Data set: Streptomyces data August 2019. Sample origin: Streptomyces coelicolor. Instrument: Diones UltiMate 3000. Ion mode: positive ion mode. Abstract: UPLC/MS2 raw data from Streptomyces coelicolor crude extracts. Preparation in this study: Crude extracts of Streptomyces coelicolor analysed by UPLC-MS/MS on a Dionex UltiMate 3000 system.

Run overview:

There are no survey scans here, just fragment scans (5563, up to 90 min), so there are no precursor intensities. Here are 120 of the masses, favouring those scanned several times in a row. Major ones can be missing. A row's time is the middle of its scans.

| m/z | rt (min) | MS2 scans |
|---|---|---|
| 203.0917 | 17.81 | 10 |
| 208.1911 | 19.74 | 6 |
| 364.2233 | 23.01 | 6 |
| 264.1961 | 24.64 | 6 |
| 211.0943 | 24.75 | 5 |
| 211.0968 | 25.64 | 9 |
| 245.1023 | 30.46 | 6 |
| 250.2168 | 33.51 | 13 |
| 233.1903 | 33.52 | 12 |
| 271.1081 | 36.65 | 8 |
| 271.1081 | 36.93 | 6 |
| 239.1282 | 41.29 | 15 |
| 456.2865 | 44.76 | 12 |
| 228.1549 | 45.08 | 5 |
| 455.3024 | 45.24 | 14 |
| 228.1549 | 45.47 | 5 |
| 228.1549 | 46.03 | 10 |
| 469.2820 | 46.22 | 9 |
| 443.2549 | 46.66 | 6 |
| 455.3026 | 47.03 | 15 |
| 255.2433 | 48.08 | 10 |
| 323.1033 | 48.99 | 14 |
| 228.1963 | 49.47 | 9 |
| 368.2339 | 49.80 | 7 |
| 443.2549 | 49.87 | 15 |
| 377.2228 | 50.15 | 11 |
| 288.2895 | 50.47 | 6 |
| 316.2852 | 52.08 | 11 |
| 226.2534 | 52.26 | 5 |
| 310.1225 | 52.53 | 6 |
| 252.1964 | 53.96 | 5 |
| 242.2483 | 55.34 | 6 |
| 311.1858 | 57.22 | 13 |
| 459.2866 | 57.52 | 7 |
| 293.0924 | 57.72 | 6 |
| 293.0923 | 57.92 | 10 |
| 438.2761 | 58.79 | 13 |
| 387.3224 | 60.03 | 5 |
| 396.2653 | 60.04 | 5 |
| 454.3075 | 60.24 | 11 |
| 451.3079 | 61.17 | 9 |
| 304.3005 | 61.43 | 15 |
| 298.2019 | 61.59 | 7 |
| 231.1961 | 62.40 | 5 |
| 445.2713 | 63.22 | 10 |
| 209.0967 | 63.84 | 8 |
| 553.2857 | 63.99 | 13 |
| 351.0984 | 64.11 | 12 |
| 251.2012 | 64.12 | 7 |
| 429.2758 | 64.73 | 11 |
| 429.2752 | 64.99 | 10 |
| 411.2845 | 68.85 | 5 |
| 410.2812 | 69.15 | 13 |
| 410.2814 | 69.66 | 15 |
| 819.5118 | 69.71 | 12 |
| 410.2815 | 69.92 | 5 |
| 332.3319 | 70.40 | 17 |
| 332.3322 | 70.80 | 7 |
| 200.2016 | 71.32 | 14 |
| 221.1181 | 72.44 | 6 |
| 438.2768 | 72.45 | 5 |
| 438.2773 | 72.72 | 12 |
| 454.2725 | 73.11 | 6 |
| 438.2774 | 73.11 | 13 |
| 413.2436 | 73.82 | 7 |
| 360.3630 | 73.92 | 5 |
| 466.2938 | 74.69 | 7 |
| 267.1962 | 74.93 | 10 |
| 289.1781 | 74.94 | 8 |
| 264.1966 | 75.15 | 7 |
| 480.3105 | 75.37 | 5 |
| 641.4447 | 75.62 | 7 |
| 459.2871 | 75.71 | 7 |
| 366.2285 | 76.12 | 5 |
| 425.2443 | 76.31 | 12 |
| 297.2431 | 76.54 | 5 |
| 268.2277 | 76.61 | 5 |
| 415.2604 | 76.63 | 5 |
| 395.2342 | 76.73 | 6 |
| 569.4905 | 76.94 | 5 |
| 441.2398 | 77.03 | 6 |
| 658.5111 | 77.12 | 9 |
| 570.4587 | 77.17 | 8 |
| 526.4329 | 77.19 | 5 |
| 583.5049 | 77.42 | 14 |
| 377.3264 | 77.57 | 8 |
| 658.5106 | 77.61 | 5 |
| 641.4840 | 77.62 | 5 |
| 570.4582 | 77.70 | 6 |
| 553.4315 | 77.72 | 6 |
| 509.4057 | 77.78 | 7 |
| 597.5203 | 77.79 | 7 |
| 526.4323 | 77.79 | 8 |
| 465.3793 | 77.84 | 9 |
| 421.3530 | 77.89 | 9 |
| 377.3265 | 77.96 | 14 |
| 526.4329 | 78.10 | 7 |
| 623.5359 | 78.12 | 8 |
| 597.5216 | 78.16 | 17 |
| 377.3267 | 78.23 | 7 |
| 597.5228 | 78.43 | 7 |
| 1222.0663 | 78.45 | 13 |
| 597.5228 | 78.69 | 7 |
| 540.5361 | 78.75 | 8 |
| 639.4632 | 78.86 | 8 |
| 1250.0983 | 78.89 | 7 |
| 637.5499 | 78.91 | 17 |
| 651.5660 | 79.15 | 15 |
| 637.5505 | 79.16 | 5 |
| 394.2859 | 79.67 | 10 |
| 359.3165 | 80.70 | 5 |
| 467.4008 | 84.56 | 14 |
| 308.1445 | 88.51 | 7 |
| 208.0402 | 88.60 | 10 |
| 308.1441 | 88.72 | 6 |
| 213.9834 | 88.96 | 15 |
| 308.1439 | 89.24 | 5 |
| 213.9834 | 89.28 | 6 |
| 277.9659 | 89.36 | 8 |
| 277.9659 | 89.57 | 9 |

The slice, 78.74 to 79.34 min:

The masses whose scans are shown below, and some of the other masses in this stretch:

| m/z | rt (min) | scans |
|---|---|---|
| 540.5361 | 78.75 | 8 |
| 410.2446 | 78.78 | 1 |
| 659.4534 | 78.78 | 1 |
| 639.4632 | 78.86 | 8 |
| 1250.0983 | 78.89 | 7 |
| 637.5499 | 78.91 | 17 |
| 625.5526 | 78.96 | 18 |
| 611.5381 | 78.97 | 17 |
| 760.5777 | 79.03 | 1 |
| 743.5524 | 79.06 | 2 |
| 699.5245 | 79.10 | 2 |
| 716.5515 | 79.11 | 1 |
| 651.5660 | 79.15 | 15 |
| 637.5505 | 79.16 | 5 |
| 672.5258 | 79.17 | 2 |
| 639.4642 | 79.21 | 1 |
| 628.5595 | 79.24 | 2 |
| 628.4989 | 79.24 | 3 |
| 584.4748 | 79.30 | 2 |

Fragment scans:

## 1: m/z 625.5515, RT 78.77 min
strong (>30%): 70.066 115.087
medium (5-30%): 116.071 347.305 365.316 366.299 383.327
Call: Assigned ions: 365.316 C22H41N2O2+, 115.087 C5H11N2O+, 70.066 C4H8N+. Composition C37H73N2O5+; not identified further.

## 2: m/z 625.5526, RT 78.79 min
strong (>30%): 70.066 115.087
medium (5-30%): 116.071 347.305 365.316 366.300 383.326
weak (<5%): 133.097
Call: Fragments: 115.087 C5H11N2O+, 70.066 C4H8N+. Composition C37H73N2O5+; not identified further.

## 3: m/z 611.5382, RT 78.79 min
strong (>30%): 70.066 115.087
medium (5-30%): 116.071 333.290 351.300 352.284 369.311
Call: Assigned ions: 351.300 C21H39N2O2+, 116.071 C5H10NO2+, 115.087 C5H11N2O+, 70.066 C4H8N+. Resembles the [M+H]+ spectrum of a known compound (CCCCCCCCCCCCCCC(=O)OC(CCCCCCC)CCCCCCC(=O)NC(CCCN)C(=O)O, m/z 597.5201); the precursor differs by +CH2. Likely C36H70N2O5, observed as [M+H]+. Most simply one more CH2 (methylated form or homolog), position undetermined. The scaffold is a hypothesis.

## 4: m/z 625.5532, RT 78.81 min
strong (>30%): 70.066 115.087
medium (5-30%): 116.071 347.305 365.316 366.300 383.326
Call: Composition C37H73N2O5+; not identified further.

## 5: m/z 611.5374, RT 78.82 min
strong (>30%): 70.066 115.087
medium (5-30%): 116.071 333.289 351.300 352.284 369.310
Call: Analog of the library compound (CCCCCCCCCCCCCCC(=O)OC(CCCCCCC)CCCCCCC(=O)NC(CCCN)C(=O)O); mass difference +14.0157, +CH2. That gives C36H70N2O5 ([M+H]+). Most simply one more CH2 (methylated form or homolog), position undetermined. The link is tentative.

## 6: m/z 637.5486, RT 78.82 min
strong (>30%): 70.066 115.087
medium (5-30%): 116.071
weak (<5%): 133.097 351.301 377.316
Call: Assigned product ions: 377.316 C23H41N2O2+, 116.071 C5H10NO2+, 115.087 C5H11N2O+, 70.066 C4H8N+. Likely formula C38H72N2O5 ([M+H]+, ion C38H73N2O5+).
Structure candidates for C38H72N2O5 [M+H]+, most likely first:
CCCCCCCCC=CC(CCCCCCC(=O)NC(CCCN)C(=O)O)OC(=O)CCCCCCCCCCCCCC 0.17
CCCCCCC=CCCCCCCCC(=O)OC(CCCCCCCC)CCCCCCCC(=O)NC(CCCN)C(=O)O 0.06
something else 0.77

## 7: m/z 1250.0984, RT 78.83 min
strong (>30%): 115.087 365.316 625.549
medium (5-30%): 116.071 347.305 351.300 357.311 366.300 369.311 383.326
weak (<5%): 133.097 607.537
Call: [2M+H]+ of C37H72N2O5; a weak lead is 5-amino-2-(9-tridecanoyloxynonadecanoylamino)pentanoic acid, CCCCCCCCCCCCC(=O)OC(CCCCCCCCCC)CCCCCCCC(=O)NC(CCCN)C(=O)O or something close to it. Another ion of the same compound would help confirm this.

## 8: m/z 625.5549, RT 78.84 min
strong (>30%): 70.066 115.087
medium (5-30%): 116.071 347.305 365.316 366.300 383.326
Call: Assigned product ions: 365.316 C22H41N2O2+, 116.071 C5H10NO2+, 115.087 C5H11N2O+, 70.066 C4H8N+. Composition C37H73N2O5+; not identified further.

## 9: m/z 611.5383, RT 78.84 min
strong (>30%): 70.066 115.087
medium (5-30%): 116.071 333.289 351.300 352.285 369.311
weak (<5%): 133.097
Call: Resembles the [M+H]+ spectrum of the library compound (CCCCCCCCCCCCCCC(=O)OC(CCCCCCC)CCCCCCC(=O)NC(CCCN)C(=O)O, m/z 597.5201); the precursor differs by +CH2. That gives C36H70N2O5 ([M+H]+). Most simply one more CH2 (methylated form or homolog), position undetermined. The scaffold is a hypothesis.

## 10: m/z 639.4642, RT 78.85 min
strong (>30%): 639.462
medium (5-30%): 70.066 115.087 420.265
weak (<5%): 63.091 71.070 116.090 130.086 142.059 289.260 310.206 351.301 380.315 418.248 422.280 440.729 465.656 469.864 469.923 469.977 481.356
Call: Not annotated.

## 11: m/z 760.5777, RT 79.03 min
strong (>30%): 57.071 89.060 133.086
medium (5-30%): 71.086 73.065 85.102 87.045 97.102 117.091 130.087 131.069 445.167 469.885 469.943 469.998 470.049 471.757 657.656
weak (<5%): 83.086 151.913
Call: Assigned ions: 133.086 C6H13O3+, 89.060 C4H9O2+, 57.071 C4H9+. [M+NH4]+ of C38H78O13; a weak lead is CCCCCCCCCCCCCCOCCOCCOCCOCCOCCOCCOCCOCCOCCOCCOCCOCCO or something close to it.

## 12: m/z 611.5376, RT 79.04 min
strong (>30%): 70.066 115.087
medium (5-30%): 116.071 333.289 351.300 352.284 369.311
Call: Assigned ions: 115.087 C5H11N2O+, 70.066 C4H8N+. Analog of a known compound (CCCCCCCCCCCCCCC(=O)OC(CCCCCCC)CCCCCCC(=O)NC(CCCN)C(=O)O); mass difference +14.0157, +CH2. That gives C36H70N2O5 ([M+H]+). Reads as one more CH2 (methylated form or homolog). The scaffold is a hypothesis.

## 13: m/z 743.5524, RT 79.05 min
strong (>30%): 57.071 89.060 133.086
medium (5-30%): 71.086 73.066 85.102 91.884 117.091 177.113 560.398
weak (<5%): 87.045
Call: Comes out with scan 11, and together they fit one molecule, C38H78O13, as [M+NH4]+ there and [M+H]+ here. That would make the ion C38H79O13+.
Structure candidates for C38H78O13 [M+H]+, most likely first:
CCCCCCCCCCCCCCOCCOCCOCCOCCOCCOCCOCCOCCOCCOCCOCCOCCO 0.48
something else 0.52

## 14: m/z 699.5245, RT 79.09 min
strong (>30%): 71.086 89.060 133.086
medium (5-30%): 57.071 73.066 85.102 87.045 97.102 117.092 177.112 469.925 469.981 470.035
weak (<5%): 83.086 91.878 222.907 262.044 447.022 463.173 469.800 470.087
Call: Fragments: 133.086 C6H13O3+, 89.060 C4H9O2+. [M+H]+ of C36H74O12; a weak lead is CCCCCCCCCCCCCCOCCOCCOCCOCCOCCOCCOCCOCCOCCOCCOCCO or something close to it. Likely class: Organooxygen compounds.

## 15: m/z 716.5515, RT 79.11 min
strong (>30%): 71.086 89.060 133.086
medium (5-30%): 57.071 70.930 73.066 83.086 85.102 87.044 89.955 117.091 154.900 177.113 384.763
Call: Appears at about the same time as scan 14, and the two masses fit one molecule, C36H74O12, as [M+H]+ there and [M+NH4]+ here. Peaks explained: 133.086 C6H13O3+, 89.060 C4H9O2+. [M+NH4]+ of C36H74O12; a weak lead is CCCCCCCCCCCCCCOCCOCCOCCOCCOCCOCCOCCOCCOCCOCCOCCO or something close to it. Likely class: Organooxygen compounds.

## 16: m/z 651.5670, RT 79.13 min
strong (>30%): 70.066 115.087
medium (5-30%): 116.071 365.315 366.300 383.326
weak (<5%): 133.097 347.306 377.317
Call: Peaks explained: 116.071 C5H10NO2+, 115.087 C5H11N2O+, 70.066 C4H8N+. [M+H]+ of C39H74N2O5; a weak lead is CCCCCCCCC=CCCCCCCCCCCCC(=O)OC(CCCCC)CCCCCC(=O)NC(CCCN)C(=O)O or something close to it. Likely class: Carboxylic acids and derivatives.

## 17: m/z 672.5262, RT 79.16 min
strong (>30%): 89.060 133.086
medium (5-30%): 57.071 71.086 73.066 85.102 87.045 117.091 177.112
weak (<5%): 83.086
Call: Fragments: 133.086 C6H13O3+, 89.060 C4H9O2+. [M+NH4]+ of C34H70O11; a weak lead is CCCCCCCCCCCCCCOCCOCCOCCOCCOCCOCCOCCOCCOCCOCCO or something close to it.

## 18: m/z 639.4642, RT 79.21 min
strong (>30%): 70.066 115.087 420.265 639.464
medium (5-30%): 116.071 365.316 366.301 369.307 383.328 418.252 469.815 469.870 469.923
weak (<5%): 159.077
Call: No annotation.

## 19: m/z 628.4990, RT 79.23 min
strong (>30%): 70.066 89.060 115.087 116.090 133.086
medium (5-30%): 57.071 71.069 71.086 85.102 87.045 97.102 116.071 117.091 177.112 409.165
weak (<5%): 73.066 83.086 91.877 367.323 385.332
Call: Assigned ions: 133.086 C6H13O3+, 89.060 C4H9O2+, 71.086 C5H11+, 57.071 C4H9+. Composition C32H70NO10+; not identified further.

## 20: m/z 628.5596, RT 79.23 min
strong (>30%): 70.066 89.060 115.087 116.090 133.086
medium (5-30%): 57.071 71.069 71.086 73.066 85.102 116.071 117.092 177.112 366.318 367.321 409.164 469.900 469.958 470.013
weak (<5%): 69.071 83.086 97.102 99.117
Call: No confident match or formula.

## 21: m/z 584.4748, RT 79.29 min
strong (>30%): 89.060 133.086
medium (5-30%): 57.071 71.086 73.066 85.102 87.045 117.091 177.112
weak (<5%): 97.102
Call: Assigned product ions: 133.086 C6H13O3+, 89.060 C4H9O2+. [M+NH4]+ of C30H62O9; a weak lead is CCCCCCCCCCCCCCOCCOCCOCCOCCOCCOCCOCCOCCO or something close to it.

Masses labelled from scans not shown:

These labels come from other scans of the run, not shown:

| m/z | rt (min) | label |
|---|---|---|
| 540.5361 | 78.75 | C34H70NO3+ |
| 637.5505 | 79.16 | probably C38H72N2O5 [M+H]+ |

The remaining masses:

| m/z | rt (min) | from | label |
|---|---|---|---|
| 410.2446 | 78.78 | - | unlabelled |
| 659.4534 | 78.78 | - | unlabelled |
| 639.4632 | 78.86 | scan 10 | unlabelled |
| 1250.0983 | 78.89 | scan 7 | tentatively 5-amino-2-(9-tridecanoyloxynonadecanoylamino)pentanoic acid or an isomer, C37H72N2O5 [2M+H]+ |
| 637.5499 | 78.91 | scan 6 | probably C38H72N2O5 [M+H]+ |
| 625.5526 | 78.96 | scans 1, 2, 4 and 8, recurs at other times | C37H73N2O5+ (perhaps background, or a peak's tail) |
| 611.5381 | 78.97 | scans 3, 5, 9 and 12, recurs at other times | probably C36H70N2O5 [M+H]+ (perhaps background, or a peak's tail) |
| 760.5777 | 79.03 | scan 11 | tentatively CCCCCCCCCCCCCCOCCOCCOCCOCCOCCOCCOCCOCCOCCOCCOCCOCCO or an isomer, C38H78O13 [M+NH4]+, usually a lab contaminant |
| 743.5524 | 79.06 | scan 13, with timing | probably [M+H]+ of the molecule that gives 760.5777 (C38H78O13), usually a lab contaminant |
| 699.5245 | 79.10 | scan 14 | tentatively CCCCCCCCCCCCCCOCCOCCOCCOCCOCCOCCOCCOCCOCCOCCOCCO or an isomer, C36H74O12 [M+H]+, usually a lab contaminant |
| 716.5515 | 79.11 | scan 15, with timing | probably [M+NH4]+ of the molecule that gives 699.5245 (C36H74O12), usually a lab contaminant |
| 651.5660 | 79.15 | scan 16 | tentatively CCCCCCCCC=CCCCCCCCCCCCC(=O)OC(CCCCC)CCCCCC(=O)NC(CCCN)C(=O)O or an isomer, C39H74N2O5 [M+H]+ |
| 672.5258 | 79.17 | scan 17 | tentatively CCCCCCCCCCCCCCOCCOCCOCCOCCOCCOCCOCCOCCOCCOCCO or an isomer, C34H70O11 [M+NH4]+, usually a lab contaminant |
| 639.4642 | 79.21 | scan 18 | unlabelled |
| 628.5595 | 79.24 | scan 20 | unlabelled |
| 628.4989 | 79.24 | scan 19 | C32H70NO10+, in a PEG-type series, so probably a contaminant |
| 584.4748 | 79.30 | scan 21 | tentatively CCCCCCCCCCCCCCOCCOCCOCCOCCOCCOCCOCCOCCO or an isomer, C30H62O9 [M+NH4]+, usually a lab contaminant |

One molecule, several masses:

- At 79.03 min, 2 masses probably come from one molecule, tentatively CCCCCCCCCCCCCCOCCOCCOCCOCCOCCOCCOCCOCCOCCOCCOCCOCCO or an isomer (C38H78O13), usually a lab contaminant: 760.5777 [M+NH4]+ and 743.5524 [M+H]+.
- At 79.10 min, 2 masses probably come from one molecule, tentatively CCCCCCCCCCCCCCOCCOCCOCCOCCOCCOCCOCCOCCOCCOCCOCCO or an isomer (C36H74O12), usually a lab contaminant: 699.5245 [M+H]+ and 716.5515 [M+NH4]+.